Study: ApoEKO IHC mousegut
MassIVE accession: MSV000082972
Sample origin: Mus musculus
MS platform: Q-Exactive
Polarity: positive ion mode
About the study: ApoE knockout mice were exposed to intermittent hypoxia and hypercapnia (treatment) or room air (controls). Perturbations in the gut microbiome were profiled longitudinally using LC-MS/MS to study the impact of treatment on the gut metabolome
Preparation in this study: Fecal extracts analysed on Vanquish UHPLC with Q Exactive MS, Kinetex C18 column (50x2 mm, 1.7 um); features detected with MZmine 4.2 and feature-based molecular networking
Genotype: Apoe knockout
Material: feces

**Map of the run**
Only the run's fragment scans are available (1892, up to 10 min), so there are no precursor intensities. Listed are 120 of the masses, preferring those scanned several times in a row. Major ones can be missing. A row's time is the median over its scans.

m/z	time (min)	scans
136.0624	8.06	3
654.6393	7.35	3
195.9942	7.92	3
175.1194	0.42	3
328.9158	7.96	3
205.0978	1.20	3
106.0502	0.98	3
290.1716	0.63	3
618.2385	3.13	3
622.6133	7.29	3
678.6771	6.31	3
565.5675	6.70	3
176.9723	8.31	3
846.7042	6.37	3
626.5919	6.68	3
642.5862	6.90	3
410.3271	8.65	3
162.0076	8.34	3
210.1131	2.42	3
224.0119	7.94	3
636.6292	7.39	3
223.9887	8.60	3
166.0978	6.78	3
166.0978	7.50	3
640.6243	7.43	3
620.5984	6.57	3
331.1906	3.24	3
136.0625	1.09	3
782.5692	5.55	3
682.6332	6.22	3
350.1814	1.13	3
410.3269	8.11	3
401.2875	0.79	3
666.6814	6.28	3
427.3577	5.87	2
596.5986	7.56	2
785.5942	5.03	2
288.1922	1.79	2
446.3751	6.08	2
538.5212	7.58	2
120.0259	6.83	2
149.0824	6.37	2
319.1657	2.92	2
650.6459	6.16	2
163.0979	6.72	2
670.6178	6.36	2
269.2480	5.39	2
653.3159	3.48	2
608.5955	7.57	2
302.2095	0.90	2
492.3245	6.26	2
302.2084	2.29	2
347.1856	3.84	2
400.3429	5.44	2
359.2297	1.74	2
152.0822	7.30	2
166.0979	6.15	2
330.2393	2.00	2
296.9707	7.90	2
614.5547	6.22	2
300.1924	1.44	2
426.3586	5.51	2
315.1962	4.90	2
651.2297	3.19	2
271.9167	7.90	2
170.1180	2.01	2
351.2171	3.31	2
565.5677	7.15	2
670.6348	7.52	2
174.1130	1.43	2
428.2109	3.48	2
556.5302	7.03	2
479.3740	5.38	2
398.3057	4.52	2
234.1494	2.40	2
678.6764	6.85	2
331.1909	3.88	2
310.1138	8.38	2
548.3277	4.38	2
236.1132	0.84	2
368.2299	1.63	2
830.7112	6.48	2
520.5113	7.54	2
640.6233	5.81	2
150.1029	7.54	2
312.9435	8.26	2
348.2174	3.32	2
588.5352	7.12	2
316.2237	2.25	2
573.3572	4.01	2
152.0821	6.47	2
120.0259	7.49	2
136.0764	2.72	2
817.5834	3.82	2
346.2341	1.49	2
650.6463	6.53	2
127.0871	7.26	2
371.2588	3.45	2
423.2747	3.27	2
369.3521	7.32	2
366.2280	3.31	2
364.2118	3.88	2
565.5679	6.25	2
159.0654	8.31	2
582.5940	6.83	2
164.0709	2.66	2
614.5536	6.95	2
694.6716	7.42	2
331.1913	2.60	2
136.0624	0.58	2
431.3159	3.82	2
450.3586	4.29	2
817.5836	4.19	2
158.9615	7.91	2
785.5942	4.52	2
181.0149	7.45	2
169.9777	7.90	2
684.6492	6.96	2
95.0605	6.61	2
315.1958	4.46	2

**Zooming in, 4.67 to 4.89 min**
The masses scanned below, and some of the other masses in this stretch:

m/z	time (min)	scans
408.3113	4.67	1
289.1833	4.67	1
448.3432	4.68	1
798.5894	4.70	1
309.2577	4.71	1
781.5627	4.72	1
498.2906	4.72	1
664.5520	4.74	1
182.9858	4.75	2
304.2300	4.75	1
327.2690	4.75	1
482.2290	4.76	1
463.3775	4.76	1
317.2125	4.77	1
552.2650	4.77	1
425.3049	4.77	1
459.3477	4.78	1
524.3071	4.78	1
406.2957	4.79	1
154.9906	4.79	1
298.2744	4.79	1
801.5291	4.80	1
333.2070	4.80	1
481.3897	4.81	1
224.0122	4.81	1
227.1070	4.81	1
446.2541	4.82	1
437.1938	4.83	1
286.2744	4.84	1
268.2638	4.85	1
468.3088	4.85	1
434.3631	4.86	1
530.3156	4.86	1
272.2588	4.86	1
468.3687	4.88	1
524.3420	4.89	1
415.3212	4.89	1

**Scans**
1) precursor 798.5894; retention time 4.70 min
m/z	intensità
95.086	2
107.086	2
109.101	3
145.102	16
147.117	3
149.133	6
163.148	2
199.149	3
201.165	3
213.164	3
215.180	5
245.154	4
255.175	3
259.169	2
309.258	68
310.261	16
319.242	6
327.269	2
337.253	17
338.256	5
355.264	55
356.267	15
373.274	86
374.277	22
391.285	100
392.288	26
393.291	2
[2M+NH4]+ of C24H38O4; probably 12-Ketolithocholic acid, CC(CCC(=O)O)C1CCC2C3CCC4CC(O)CCC4(C)C3CC(=O)C12C or a near isomer. Confidence 0.78. Class: Steroids and steroid derivatives. Another ion of the same compound would help confirm this.

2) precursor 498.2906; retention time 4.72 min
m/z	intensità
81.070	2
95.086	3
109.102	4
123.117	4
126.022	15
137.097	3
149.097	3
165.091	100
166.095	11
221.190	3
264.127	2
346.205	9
C26H44NO6S+; most likely C26H43NO6S as [M+H]+. No structure assigned. Confidence 0.84. Class: Prenol lipids.
Structure candidates for C26H43NO6S [M+H]+, most likely first: Cc1c(C)c2c(c(C)c1O)CCC(C)(CCCC(C)CCCC(C)C(=O)NCCS(=O)(=O)O)O2 (in silico) (0.16) | other (0.84)

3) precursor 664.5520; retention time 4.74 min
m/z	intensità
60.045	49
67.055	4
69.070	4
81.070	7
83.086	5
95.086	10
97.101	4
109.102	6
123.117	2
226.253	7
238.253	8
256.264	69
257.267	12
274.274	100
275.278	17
Best ion formula, uncertain: C40H74NO6+. Confidence 0.50.

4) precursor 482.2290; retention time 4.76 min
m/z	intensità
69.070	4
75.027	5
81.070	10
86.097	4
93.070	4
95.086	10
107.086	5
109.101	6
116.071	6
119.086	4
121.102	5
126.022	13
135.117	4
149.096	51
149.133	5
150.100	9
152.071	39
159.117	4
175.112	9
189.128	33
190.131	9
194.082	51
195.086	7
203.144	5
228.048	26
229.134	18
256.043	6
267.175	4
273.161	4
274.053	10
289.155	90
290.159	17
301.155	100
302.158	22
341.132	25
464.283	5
C26H32N3O6+; most likely C26H31N3O6 as [M+H]+. No structure assigned. This scan alone may not settle the call. Confidence 0.82.

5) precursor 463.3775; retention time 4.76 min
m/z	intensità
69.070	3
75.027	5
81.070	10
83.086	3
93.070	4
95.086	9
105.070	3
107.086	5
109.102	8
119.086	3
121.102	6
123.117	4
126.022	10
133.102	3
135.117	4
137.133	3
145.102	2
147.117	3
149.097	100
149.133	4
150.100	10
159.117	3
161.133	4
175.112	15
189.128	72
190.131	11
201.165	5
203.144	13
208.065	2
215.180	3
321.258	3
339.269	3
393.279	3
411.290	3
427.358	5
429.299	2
C29H51O4+; most likely C29H50O4 as [M+H]+. No structure assigned. Confidence 0.87. Class: Prenol lipids.

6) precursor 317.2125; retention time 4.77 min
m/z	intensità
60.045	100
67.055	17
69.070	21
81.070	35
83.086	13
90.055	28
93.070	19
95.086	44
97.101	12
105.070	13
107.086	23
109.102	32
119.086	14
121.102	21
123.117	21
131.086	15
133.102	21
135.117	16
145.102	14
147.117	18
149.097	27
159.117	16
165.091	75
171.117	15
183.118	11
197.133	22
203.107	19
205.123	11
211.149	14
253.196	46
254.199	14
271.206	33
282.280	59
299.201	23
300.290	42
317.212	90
Neutral losses: CH2O2 to 271.206, CH2O2 + H2O to 253.196. C20H29O3+; most likely C20H28O3 as [M+H]+. No structure assigned. Confidence 0.79.
Structure candidates for C20H28O3 [M+H]+, most likely first: CC(C)(O)c1ccc2c(c1)CCC1C(C)(C(=O)O)CCCC21C (0.19) | CC(C)c1ccc2c(c1)C(O)CC1C(C)(C(=O)O)CCCC21C (0.13) | hydroxyretinoate, CC(C=CC1=C(C)C(O)CCC1(C)C)=CC=CC(C)=CC(=O)O (0.08) | 12-hydroxy-kaura-9(11),16-dien-18-oic acid, C=C1CC23CCC4C(C)(C(=O)O)CCCC4(C)C2=CC(O)C1C3 (0.08) | CC1(C(=O)O)CCCC2(C)C3=CCC4CC3(C=C4CO)CCC12 (0.04) | other (0.48)

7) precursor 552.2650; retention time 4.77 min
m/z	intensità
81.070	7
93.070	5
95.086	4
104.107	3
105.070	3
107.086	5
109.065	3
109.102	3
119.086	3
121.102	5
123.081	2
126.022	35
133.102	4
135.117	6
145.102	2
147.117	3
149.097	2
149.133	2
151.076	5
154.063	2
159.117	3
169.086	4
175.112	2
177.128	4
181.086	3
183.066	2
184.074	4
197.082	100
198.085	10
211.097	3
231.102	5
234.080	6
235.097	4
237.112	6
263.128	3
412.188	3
Best ion formula, uncertain: C24H42NO13+. This spectrum alone may not be enough to confirm it. Confidence 0.75.

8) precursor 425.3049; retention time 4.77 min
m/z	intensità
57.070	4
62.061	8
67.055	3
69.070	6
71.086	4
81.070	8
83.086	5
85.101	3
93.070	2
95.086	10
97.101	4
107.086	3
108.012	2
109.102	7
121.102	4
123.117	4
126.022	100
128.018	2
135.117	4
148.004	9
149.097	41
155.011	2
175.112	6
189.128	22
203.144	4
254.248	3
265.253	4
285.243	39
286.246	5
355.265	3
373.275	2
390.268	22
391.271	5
Neutral losses: H2O + NH3 to 390.268. Fragments with one fitting formula: 149.097 C10H13O+, 109.102 C8H13+, 95.086 C7H11+, 81.070 C6H9+, 62.061 C2H8NO+.

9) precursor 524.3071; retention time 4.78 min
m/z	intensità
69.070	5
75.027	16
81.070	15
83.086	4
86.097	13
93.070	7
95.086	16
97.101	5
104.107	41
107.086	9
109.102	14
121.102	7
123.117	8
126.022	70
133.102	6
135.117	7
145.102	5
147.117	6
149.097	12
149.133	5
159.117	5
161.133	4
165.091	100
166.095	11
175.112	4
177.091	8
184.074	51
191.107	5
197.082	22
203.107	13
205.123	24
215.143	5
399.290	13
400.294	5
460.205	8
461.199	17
Fragments with one fitting formula: 109.102 C8H13+, 104.107 C5H14NO+, 95.086 C7H11+, 86.097 C5H12N+, 81.070 C6H9+. Commonly read as 104.107 (choline), though other structures fit. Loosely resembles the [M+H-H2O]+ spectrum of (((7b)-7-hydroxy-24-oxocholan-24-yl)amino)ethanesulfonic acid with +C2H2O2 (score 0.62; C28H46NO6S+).

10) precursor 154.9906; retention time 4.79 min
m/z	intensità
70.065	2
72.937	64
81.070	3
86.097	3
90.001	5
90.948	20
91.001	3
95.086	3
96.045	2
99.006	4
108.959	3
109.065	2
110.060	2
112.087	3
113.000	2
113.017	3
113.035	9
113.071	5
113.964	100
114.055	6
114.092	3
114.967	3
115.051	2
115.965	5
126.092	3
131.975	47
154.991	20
Reads as inorganic or metal-containing ion. Confidence 0.80.

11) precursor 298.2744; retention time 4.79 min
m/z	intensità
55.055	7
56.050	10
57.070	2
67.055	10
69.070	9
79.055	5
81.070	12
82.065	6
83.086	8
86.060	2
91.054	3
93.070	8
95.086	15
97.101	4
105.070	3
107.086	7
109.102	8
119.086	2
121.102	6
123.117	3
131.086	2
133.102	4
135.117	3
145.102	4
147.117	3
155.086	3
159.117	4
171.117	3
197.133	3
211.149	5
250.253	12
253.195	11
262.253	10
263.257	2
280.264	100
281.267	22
Neutral losses: H2O to 280.264. Tentatively the lipid SPB 18:2;O2 (C18H35NO2, [M+H]+). This scan alone may not settle the call. Confidence 0.56.

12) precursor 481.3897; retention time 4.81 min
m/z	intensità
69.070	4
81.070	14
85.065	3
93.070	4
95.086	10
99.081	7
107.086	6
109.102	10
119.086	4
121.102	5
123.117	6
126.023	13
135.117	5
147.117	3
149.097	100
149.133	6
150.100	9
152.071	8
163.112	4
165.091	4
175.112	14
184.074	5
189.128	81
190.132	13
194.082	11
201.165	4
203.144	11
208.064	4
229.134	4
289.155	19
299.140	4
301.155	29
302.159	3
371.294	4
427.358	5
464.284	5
Best ion formula, uncertain: C29H53O5+. Another ion of the same compound would help confirm this. Confidence 0.83.

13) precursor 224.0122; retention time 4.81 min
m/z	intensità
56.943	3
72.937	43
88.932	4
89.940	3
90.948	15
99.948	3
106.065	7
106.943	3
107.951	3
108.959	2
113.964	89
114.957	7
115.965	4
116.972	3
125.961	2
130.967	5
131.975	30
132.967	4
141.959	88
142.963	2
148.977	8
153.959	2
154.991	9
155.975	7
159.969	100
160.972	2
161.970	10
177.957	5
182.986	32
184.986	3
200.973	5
Reads as inorganic or metal-containing ion. Confidence 0.80.

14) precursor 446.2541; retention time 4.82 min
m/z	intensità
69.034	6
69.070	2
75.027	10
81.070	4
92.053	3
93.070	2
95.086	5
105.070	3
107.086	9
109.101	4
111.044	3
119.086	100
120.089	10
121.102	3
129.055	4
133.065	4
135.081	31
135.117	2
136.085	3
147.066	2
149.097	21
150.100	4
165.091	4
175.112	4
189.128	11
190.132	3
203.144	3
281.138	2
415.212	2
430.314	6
C25H36NO6+; most likely C25H32O6 as [M+NH4]+. No structure assigned. This scan alone may not settle the call. Confidence 0.82.
Structure candidates for C25H32O6 [M+NH4]+, most likely first: Cc1ccc(C2OC(C(O)CO)C3OC(c4ccc(C)c(C)c4)OC(C)C3O2)cc1C (0.12) | Cc1ccc(C2OC3COC(c4ccc(C(C)C)cc4)OC3C(C(O)CO)O2)cc1C (0.08) | Cc1ccc(C2OCC3OC(c4ccc(C(C)C)cc4)OC(C(O)CO)C3O2)cc1C (0.05) | other (0.75)

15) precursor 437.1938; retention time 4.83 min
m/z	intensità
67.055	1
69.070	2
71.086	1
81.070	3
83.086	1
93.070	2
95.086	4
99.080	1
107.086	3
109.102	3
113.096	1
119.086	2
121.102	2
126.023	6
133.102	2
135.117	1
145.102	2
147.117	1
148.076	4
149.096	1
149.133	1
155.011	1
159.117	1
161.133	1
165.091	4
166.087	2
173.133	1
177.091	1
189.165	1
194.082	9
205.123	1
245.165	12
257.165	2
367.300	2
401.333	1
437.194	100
Best ion formula, uncertain: C24H30NaO6+. This scan alone may not settle the call. Confidence 0.72.

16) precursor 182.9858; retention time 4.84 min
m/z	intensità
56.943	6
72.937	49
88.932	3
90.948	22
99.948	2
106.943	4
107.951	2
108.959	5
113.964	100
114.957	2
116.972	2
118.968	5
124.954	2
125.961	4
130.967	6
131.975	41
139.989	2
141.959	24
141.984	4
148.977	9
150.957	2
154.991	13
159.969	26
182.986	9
Reads as inorganic or metal-containing ion. Confidence 0.80.

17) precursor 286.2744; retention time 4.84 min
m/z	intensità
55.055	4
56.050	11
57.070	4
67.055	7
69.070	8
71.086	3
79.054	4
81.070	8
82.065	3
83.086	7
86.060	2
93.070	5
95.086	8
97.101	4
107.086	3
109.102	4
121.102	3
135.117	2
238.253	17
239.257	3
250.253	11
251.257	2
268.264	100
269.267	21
Neutral losses: H2O to 268.264, 2 H2O to 250.253. C17H36NO2+; most likely C17H35NO2 as [M+H]+. No structure assigned. Confidence 0.96. Class: Organooxygen compounds.

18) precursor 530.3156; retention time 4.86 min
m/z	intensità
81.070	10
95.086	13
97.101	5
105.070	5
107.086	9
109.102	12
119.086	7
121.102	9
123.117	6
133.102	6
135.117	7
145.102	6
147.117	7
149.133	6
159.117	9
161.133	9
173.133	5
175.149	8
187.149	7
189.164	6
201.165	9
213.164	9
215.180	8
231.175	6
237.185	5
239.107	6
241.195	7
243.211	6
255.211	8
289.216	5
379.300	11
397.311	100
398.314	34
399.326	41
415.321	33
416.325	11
Fragments with one fitting formula: 161.133 C12H17+, 109.102 C8H13+, 107.086 C8H11+, 95.086 C7H11+, 81.070 C6H9+.

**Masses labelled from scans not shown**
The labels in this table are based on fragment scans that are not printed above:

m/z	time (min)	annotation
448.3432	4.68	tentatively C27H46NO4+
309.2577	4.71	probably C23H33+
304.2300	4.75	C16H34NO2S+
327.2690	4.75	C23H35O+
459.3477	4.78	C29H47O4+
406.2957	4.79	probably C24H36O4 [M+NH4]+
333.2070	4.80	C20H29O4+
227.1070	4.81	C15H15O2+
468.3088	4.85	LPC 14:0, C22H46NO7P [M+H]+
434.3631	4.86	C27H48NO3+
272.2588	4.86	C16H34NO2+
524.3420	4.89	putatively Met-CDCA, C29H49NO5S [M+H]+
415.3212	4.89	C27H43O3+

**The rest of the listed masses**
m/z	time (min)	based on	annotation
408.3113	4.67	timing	probably [M+NH4]+ of the molecule that gives 798.5894 (likely 12-Ketolithocholic acid or an isomer)
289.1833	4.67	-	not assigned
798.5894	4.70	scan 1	likely 12-Ketolithocholic acid or an isomer, C24H38O4 [2M+NH4]+
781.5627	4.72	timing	probably [2M+H]+ of the molecule that gives 798.5894 (likely 12-Ketolithocholic acid or an isomer)
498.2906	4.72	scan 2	probably C26H43NO6S [M+H]+
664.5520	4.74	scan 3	tentatively C40H74NO6+
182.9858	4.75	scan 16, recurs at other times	probably an inorganic or metal-containing ion (perhaps background, or a peak's tail)
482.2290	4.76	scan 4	probably C26H31N3O6 [M+H]+
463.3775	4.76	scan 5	probably C29H50O4 [M+H]+
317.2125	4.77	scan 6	probably C20H28O3 [M+H]+
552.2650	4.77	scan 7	tentatively C24H42NO13+
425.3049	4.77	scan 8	not assigned
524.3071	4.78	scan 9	not assigned
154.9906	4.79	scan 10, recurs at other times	probably an inorganic or metal-containing ion (perhaps background, or a peak's tail)
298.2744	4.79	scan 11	tentatively SPB 18:2;O2, C18H35NO2 [M+H]+
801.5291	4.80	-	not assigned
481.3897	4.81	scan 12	tentatively C29H53O5+
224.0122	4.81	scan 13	probably an inorganic or metal-containing ion
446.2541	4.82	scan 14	probably C25H32O6 [M+NH4]+
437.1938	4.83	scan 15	tentatively C24H30NaO6+
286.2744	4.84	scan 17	probably C17H35NO2 [M+H]+
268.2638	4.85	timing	probably [M+H-H2O]+ of the molecule that gives 286.2744 (C17H35NO2)
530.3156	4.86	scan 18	not assigned
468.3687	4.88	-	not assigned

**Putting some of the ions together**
- At 4.70 min, 3 masses probably come from one molecule, likely 12-Ketolithocholic acid or an isomer (C24H38O4): 798.5894 [2M+NH4]+, 408.3113 [M+NH4]+ and 781.5627 [2M+H]+.
- At 4.84 min, 2 masses probably come from one molecule, C17H35NO2: 286.2744 [M+H]+ and 268.2638 [M+H-H2O]+.